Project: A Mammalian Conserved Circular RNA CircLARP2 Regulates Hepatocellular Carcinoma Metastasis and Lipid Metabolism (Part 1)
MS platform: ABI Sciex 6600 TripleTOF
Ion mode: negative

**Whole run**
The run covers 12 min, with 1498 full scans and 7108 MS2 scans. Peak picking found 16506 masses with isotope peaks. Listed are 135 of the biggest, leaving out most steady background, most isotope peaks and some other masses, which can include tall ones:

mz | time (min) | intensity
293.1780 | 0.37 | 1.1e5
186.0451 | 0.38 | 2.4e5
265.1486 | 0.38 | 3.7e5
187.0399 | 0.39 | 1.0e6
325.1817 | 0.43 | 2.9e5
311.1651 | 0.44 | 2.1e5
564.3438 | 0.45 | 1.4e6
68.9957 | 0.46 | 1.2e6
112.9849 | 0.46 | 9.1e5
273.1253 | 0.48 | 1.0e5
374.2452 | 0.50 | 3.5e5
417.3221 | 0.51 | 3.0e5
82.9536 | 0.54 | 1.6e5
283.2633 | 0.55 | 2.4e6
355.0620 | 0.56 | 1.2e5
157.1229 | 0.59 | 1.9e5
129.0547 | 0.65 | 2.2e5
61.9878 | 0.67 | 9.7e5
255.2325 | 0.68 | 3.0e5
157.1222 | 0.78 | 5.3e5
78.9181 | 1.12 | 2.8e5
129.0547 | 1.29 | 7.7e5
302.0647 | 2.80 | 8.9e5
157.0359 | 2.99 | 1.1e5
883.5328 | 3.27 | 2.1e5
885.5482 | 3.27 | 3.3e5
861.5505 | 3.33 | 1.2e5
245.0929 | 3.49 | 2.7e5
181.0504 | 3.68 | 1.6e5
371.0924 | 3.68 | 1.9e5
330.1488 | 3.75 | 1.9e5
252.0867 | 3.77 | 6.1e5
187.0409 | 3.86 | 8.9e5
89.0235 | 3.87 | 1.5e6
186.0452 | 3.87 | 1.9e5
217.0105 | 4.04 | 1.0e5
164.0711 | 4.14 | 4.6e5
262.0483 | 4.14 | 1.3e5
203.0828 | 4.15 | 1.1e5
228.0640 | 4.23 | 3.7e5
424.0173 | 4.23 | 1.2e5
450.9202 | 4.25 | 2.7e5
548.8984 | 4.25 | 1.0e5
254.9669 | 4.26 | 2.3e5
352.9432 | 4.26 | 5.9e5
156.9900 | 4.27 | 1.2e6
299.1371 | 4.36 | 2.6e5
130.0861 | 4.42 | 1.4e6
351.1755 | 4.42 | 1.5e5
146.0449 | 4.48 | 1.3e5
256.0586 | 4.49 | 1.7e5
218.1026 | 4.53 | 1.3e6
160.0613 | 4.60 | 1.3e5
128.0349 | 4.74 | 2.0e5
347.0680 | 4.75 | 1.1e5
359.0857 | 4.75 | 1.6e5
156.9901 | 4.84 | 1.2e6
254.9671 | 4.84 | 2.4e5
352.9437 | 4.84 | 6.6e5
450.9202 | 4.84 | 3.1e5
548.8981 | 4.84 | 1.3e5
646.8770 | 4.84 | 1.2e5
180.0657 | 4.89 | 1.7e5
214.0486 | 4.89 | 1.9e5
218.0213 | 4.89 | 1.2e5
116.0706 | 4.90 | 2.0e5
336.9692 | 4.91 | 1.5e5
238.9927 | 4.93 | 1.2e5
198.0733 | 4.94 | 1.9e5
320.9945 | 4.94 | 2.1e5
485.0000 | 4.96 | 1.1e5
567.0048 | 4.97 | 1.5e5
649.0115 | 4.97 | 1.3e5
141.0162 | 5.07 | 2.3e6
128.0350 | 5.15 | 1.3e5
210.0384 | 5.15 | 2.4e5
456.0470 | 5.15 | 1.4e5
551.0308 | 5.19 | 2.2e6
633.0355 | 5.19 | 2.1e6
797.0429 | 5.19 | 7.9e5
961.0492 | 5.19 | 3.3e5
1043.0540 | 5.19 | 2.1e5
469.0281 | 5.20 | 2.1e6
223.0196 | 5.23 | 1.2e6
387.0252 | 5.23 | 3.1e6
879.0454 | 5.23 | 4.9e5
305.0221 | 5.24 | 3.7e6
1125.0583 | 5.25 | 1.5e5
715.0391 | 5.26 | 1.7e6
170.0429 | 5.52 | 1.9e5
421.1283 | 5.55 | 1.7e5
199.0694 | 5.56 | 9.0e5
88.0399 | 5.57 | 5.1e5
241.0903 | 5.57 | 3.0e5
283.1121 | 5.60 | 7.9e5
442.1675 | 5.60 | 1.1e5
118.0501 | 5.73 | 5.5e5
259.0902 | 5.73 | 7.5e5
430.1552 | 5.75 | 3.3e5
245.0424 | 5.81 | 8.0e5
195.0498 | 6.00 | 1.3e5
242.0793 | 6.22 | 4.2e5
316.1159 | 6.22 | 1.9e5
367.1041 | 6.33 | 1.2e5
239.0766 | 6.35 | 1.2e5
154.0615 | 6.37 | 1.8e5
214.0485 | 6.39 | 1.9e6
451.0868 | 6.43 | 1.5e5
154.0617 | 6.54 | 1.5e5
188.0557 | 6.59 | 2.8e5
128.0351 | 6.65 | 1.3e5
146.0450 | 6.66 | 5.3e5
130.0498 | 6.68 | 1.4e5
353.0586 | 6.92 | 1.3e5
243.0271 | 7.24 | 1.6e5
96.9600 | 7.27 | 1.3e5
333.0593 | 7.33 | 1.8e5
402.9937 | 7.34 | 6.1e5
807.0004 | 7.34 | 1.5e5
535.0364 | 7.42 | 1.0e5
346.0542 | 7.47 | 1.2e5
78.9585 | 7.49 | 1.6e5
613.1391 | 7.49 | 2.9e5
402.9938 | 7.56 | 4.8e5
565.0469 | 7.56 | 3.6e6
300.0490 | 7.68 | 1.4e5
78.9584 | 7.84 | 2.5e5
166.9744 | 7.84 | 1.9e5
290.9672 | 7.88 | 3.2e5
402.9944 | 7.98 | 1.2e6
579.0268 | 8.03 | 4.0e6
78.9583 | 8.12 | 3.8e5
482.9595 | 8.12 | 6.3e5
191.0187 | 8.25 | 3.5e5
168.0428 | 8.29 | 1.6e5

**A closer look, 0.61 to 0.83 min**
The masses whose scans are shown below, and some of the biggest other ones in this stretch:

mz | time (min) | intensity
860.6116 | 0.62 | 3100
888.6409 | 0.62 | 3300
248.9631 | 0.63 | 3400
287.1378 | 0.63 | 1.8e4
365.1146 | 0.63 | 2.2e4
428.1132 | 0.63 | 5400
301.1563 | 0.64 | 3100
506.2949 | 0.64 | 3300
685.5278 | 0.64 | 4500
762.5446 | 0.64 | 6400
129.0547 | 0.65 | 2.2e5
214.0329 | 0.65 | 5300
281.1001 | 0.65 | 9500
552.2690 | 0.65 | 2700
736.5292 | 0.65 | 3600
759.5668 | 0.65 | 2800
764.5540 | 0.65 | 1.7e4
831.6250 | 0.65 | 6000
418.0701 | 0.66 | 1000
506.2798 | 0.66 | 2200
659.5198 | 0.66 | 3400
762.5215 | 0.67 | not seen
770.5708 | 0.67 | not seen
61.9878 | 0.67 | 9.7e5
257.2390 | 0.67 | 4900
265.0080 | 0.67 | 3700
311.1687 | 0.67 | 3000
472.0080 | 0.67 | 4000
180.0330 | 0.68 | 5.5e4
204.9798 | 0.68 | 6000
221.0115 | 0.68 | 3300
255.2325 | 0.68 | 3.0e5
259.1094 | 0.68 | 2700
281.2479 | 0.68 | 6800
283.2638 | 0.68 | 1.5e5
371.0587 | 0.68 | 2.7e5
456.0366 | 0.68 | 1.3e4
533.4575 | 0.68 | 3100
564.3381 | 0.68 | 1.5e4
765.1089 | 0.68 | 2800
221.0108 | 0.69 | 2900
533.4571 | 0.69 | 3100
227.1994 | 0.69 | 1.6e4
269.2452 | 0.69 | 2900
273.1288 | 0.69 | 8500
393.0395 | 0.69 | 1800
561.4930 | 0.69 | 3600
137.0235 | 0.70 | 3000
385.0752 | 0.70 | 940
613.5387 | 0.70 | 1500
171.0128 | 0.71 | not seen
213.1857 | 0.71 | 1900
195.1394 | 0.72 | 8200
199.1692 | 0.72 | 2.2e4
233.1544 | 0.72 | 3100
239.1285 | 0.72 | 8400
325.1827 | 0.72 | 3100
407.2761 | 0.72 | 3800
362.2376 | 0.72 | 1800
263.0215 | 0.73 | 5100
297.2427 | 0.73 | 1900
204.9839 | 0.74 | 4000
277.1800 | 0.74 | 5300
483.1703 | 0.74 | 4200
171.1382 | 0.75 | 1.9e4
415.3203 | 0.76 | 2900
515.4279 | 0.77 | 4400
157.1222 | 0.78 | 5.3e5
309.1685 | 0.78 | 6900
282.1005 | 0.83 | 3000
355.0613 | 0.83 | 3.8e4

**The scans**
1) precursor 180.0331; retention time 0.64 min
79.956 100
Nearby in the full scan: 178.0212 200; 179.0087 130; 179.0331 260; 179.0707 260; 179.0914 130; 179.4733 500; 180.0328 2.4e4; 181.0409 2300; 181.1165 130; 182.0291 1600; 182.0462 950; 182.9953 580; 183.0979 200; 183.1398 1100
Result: Ion C5H10NO4S-, likely [M-H]- of C5H11NO4S; structure open. (p = 0.99).
Candidates for C5H11NO4S [M-H]-, with the chance of each: Acamprosate, CC(=O)NCCCS(=O)(=O)O, p=14% | CC(C)C(N)C(=O)S(=O)(=O)O (in silico), p=13% | diethylamino(oxo)methanesulfonic acid, CCN(CC)C(=O)S(=O)(=O)O, p=7% | something else, p=66%

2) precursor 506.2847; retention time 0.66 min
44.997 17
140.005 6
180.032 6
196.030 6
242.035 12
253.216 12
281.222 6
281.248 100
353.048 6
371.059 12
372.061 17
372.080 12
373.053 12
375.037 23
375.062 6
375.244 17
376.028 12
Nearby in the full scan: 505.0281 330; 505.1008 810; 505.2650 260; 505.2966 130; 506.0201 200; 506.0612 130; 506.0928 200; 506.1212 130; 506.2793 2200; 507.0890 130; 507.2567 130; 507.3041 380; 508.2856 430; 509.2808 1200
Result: Ion C24H45NO8P-, likely [M-H]- of C24H46NO8P; structure open. (p = 0.90). Class: Glycerophospholipids. This scan alone may not settle the call.
Candidates for C24H46NO8P [M-H]-, with the chance of each: CCCCCCCCC=CCCCCCCCC(=O)OCC(COP(=O)(O)OCCN)OC=O (in silico), p=12% | CCCCCCCCC=CCCCCCCCC(=O)OC(COC=O)COP(=O)(O)OCCN (in silico), p=7% | something else, p=81%
Fragment ions: 44.997 CHO2- | 180.032 C8H6NO4- | 253.216 C16H29O2- | 281.248 C18H33O2-

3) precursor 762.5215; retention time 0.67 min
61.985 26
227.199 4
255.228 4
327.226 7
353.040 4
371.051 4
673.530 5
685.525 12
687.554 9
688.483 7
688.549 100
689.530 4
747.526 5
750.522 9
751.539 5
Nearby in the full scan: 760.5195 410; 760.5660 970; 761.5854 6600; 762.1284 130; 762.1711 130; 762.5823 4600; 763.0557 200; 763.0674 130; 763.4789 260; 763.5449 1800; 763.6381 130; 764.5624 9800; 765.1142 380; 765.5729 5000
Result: Best ion formula, uncertain: C40H77NO10P-. This scan alone may not settle the call.

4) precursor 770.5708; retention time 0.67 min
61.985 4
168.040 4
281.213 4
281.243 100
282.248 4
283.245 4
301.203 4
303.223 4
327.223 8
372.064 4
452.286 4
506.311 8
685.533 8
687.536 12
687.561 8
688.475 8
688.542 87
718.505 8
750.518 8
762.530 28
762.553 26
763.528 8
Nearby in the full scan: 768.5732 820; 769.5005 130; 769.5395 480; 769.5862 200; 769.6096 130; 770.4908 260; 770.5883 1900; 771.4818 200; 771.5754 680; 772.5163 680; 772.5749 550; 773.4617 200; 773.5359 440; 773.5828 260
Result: Best ion formula, uncertain: C43H81NO8P-.

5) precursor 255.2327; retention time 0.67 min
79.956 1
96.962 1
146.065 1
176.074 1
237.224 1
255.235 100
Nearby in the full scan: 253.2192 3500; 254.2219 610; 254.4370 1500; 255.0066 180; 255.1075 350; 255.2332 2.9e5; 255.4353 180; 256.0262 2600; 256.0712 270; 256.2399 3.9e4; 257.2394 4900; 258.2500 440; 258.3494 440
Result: The ion is C16H31O2-. Possibly formed in the source.

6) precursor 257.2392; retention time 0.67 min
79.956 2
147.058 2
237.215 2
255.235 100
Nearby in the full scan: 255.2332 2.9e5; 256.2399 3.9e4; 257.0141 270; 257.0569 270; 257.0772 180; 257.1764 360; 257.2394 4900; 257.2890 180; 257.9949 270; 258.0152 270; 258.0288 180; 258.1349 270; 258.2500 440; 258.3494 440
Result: Best ion formula, uncertain: C16H31O2-. What was isolated is the M+2 isotope of that ion. (p = 0.56)

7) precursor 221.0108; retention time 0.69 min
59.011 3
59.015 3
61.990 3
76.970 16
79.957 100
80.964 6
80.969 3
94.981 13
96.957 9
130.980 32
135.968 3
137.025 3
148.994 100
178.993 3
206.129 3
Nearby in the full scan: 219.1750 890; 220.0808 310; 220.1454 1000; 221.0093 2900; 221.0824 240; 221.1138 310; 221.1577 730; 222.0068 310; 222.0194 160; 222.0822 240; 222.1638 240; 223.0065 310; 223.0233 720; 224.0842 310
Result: Likely inorganic or metal-containing ion. (p = 0.65)

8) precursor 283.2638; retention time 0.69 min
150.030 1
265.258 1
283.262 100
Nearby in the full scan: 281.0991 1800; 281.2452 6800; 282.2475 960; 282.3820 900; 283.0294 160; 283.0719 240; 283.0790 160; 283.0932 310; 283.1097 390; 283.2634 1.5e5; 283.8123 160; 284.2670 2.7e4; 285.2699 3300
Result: The ion is C18H35O2-. This scan alone may not settle the call.

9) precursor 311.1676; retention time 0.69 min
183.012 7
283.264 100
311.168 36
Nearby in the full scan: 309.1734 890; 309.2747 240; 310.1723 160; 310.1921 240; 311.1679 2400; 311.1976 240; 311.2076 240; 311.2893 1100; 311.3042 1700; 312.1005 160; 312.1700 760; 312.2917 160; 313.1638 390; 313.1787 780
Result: Best ion formula, uncertain: C17H27O3S-. This scan alone may not settle the call. Much of the strong signal is not assigned to this ion. The spectrum may be mixed.

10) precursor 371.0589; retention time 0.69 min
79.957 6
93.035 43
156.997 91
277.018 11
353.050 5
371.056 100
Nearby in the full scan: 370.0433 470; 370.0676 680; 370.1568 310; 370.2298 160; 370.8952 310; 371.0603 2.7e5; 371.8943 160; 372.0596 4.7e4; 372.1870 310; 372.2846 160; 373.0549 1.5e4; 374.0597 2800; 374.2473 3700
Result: [M-H]- of C19H16O6S; best candidate, uncertain: 2-[hydroxy-bis(4-hydroxyphenyl)methyl]benzenesulfonic acid, O=S(=O)(O)c1ccccc1C(O)(c1ccc(O)cc1)c1ccc(O)cc1. (p = 0.59).
Candidates for C19H16O6S [M-H]-, with the chance of each: 2-[hydroxy-bis(4-hydroxyphenyl)methyl]benzenesulfonic acid, O=S(=O)(O)c1ccccc1C(O)(c1ccc(O)cc1)c1ccc(O)cc1, p=59% | something else, p=41%
Fragment ions: 93.035 C6H5O- | 156.997 C6H5O3S- | 277.018 C13H9O5S- (C6H6O lost) | 353.050 C19H13O5S- (H2O lost) | 371.056 C19H15O6S- precursor

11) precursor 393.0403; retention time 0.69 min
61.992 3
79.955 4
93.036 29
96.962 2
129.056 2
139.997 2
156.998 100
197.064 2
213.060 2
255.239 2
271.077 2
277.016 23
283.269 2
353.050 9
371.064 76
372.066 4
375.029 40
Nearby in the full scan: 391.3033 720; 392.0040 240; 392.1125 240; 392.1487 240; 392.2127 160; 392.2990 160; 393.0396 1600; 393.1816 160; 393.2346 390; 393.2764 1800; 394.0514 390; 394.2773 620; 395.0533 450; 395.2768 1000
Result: Comes out with scan 10, and together they fit one molecule, C19H16O6S, as [M-H]- there and [M+Na-2H]- here. The ion is then C19H14NaO6S-.

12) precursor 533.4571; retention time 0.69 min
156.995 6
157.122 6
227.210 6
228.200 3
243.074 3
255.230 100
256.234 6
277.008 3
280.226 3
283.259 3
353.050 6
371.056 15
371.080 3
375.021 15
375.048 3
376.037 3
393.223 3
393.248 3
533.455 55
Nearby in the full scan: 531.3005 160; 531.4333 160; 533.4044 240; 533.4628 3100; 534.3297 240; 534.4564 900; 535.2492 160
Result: Best ion formula, uncertain: C34H61O4-. This scan alone may not settle the call. Much of the strong signal is not assigned to this ion.

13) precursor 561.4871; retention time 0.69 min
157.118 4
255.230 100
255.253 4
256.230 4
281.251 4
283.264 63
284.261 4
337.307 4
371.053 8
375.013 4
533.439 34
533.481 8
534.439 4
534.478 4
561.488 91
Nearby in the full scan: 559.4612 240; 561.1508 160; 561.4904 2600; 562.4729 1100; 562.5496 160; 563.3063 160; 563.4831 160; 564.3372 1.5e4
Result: Best ion formula, uncertain: C36H65O4-. This scan alone may not settle the call.

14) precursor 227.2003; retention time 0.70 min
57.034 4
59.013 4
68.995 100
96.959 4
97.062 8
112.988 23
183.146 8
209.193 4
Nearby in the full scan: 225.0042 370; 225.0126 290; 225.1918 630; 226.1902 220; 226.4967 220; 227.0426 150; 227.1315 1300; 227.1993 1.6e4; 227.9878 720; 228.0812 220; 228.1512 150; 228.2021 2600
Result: Best ion formula, uncertain: C14H27O2-. This scan alone may not settle the call. Much of the strong signal is not assigned to this ion.

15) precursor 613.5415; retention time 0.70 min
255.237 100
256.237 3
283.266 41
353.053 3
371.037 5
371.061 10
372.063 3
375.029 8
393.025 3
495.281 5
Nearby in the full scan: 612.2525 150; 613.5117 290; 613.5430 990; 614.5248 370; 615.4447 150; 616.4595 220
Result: Best ion formula, uncertain: C37H73O6-. This scan alone may not settle the call. Much of the strong signal is not assigned to this ion.

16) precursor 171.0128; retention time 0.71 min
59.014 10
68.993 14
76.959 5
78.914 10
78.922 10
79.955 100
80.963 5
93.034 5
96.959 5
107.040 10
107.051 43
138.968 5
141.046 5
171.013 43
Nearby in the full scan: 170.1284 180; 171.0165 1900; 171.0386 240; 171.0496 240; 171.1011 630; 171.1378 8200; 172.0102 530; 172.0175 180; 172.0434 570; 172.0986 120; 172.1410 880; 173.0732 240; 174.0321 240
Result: The ion is C7H7O3S-. This scan alone may not settle the call. Much of the strong signal is not assigned to this ion.

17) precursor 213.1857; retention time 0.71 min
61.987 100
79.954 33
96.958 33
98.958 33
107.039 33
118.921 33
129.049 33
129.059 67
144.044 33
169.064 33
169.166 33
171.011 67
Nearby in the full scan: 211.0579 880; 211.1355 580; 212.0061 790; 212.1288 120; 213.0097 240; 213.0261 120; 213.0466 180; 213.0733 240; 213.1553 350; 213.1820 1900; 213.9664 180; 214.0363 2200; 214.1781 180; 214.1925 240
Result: Best ion formula, uncertain: C13H25O2-. Much of the strong signal is not assigned to this ion.

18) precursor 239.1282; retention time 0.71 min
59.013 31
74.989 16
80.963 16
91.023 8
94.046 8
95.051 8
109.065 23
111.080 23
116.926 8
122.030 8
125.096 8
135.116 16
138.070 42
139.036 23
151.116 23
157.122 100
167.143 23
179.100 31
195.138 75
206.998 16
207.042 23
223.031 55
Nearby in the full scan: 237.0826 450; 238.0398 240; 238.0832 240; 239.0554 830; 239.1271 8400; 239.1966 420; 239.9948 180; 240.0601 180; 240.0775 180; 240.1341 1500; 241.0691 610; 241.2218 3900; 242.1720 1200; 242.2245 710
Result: The ion is C13H19O4-. This scan alone may not settle the call. Much of the strong signal is not assigned to this ion.

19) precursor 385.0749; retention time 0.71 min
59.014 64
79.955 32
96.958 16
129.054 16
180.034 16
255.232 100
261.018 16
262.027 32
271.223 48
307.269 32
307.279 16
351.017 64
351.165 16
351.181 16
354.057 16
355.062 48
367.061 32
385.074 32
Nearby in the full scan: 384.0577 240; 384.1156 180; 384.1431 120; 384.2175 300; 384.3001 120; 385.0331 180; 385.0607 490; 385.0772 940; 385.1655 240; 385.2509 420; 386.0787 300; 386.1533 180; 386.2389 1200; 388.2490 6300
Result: Neutral losses: CH2O to 355.062. By mass alone: 59.014 C2H3O2-. No confident formula. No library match. The spectrum may be mixed.

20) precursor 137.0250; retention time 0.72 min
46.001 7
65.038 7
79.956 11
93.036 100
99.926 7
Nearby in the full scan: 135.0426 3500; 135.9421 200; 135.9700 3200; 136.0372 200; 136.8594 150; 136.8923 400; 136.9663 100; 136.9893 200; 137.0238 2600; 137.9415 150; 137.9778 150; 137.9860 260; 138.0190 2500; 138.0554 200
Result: Neutral losses: CO2 to 93.036. Ranked ion formulas (unconfirmed): C7H5O3-, score 0.67. The first would be C7H6O3 as [M-H]-. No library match.

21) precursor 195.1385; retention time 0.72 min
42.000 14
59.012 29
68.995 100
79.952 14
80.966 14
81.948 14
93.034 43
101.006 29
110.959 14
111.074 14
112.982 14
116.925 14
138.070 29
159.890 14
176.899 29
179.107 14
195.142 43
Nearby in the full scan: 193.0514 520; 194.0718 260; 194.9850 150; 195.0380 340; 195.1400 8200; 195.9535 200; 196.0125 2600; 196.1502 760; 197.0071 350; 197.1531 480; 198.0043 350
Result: Elutes with scan 18, which has this ion among its fragments, so it may be a piece formed before the scan. From this scan alone: Best ion formula, uncertain: C12H19O2-. Much of the strong signal is not assigned to this ion.

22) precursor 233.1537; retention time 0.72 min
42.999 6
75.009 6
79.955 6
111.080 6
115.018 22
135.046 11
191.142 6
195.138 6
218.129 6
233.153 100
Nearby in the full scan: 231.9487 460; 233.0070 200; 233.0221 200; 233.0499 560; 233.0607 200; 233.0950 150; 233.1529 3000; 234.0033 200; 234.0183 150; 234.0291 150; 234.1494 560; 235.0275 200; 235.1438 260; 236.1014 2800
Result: Neutral losses: C2H2O to 191.142. Ranked ion formulas (unconfirmed): C15H21O2-, score 0.64. The first would be C15H22O2 as [M-H]-. Assuming C15H21O2-: assigned product ions: 195.138 C12H19O2-, 191.142 C13H19O-, 135.046 C8H7O2-, 111.080 C7H11O-. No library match.

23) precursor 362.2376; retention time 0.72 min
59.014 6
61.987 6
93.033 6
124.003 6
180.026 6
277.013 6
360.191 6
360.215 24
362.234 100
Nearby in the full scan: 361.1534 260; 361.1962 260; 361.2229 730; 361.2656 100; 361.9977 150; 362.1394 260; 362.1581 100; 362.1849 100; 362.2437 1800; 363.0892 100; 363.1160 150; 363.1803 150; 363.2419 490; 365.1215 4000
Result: Best ion formula, uncertain: C18H36NO4S-. This scan alone may not settle the call.

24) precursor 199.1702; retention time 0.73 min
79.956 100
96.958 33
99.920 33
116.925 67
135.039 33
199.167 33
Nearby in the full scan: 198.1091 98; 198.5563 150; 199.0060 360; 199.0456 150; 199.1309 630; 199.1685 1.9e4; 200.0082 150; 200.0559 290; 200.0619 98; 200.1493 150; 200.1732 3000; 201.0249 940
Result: Best ion formula, uncertain: C12H23O2-. Much of the strong signal is not assigned to this ion.

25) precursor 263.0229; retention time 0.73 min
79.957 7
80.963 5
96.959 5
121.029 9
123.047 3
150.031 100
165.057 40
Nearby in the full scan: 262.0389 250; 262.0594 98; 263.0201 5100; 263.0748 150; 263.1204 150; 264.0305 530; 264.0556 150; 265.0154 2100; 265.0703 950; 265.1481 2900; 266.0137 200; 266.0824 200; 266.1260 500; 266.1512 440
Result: The ion is C9H11O7S-. (p = 1.00).
Fragment ions: 96.959 HO4S- | 121.029 C7H5O2- | 165.057 C9H9O3- (H2O4S lost)

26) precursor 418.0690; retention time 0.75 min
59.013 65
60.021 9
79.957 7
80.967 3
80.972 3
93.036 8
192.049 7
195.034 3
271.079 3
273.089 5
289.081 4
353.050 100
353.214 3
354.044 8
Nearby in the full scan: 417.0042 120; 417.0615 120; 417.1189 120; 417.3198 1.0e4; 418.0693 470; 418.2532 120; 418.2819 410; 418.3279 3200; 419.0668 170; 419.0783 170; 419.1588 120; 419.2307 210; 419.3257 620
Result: By mass alone: 59.013 C2H3O2-. Ranked ion formulas (unconfirmed): C16H15F3N3O5S-, score 0.34. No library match. The spectrum may be mixed.

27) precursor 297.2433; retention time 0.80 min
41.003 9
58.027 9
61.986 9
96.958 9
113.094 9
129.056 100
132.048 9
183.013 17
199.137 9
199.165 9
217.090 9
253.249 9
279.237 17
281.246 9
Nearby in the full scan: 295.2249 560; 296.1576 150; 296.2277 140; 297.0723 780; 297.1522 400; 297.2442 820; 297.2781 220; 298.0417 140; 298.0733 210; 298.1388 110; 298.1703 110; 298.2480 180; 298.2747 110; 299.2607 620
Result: Best ion formula, uncertain: C18H33O3-. (p = 0.79) The spectrum may be mixed.
Fragment ions: 41.003 C2HO- | 129.056 C6H9O3-

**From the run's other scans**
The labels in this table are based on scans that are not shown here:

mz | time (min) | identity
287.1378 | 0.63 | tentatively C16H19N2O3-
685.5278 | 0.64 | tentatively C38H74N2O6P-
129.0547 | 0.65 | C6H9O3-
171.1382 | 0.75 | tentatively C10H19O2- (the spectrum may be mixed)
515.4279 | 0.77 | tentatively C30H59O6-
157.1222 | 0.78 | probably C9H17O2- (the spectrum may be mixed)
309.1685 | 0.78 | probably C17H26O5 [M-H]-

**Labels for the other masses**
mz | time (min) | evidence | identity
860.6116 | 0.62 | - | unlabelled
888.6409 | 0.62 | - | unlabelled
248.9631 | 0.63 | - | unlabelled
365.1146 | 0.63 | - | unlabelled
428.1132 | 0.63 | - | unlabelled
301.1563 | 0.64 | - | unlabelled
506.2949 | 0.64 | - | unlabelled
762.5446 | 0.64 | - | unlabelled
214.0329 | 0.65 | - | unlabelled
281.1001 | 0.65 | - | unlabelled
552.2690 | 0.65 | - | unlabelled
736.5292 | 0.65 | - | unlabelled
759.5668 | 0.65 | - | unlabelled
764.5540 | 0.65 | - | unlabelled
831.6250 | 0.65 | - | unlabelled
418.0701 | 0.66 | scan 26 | unlabelled
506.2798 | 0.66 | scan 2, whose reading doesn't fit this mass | unlabelled
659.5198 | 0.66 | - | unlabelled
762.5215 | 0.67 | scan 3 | tentatively C40H77NO10P- (not in the survey scan, so doubtful)
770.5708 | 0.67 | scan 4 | tentatively C43H81NO8P- (not in the survey scan, so doubtful)
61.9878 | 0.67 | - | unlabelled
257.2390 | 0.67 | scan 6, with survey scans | probably an isotope peak of 255.2325
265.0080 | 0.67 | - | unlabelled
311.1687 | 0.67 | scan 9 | tentatively C17H27O3S- (the spectrum may be mixed)
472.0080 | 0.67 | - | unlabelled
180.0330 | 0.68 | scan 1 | probably C5H11NO4S [M-H]-
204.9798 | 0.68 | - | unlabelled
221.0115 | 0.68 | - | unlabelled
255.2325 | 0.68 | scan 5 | probably C16H31O2-
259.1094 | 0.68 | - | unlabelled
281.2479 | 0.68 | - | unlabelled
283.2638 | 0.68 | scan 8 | probably C18H35O2-
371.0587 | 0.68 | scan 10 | tentatively 2-[hydroxy-bis(4-hydroxyphenyl)methyl]benzenesulfonic acid, C19H16O6S [M-H]-, usually a lab contaminant
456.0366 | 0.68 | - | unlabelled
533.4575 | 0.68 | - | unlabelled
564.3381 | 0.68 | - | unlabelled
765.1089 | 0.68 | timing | probably [2M+Na-2H]- of the molecule that gives 371.0587 (C19H16O6S), usually a lab contaminant
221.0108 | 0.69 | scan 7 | probably an inorganic or metal-containing ion
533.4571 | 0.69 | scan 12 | tentatively C34H61O4- (the spectrum may be mixed)
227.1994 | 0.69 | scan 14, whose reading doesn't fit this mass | unlabelled
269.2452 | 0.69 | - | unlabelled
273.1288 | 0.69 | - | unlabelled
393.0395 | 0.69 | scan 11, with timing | probably [M+Na-2H]- of the molecule that gives 371.0587 (C19H16O6S), usually a lab contaminant
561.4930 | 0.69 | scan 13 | tentatively C36H65O4-
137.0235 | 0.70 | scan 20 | unlabelled
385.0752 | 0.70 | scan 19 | unlabelled
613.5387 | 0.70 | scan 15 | tentatively C37H73O6- (the spectrum may be mixed)
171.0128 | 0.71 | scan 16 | probably C7H7O3S- (the spectrum may be mixed) (not in the survey scan, so doubtful)
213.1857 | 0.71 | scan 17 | tentatively C13H25O2- (the spectrum may be mixed)
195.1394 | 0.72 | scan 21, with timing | C12H19O2-, probably an in-source fragment of the molecule that gives 239.1285 (C13H19O4-)
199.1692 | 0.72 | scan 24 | tentatively C12H23O2- (the spectrum may be mixed)
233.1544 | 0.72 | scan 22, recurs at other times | unlabelled (perhaps background, or a peak's tail)
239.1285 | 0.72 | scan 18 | probably C13H19O4- (the spectrum may be mixed)
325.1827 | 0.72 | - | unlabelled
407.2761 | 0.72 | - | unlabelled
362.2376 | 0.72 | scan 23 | tentatively C18H36NO4S-
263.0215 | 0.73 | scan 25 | C9H11O7S-
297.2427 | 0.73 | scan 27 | tentatively C18H33O3- (the spectrum may be mixed)
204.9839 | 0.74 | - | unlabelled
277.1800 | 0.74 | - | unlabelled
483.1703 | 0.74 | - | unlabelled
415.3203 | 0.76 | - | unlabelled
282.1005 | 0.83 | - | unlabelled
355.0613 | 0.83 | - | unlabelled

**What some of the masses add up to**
- At 0.68 min, 3 masses probably come from one molecule, tentatively 2-[hydroxy-bis(4-hydroxyphenyl)methyl]benzenesulfonic acid (C19H16O6S), usually a lab contaminant: 371.0587 [M-H]-, 393.0395 [M+Na-2H]- and 765.1089 [2M+Na-2H]-.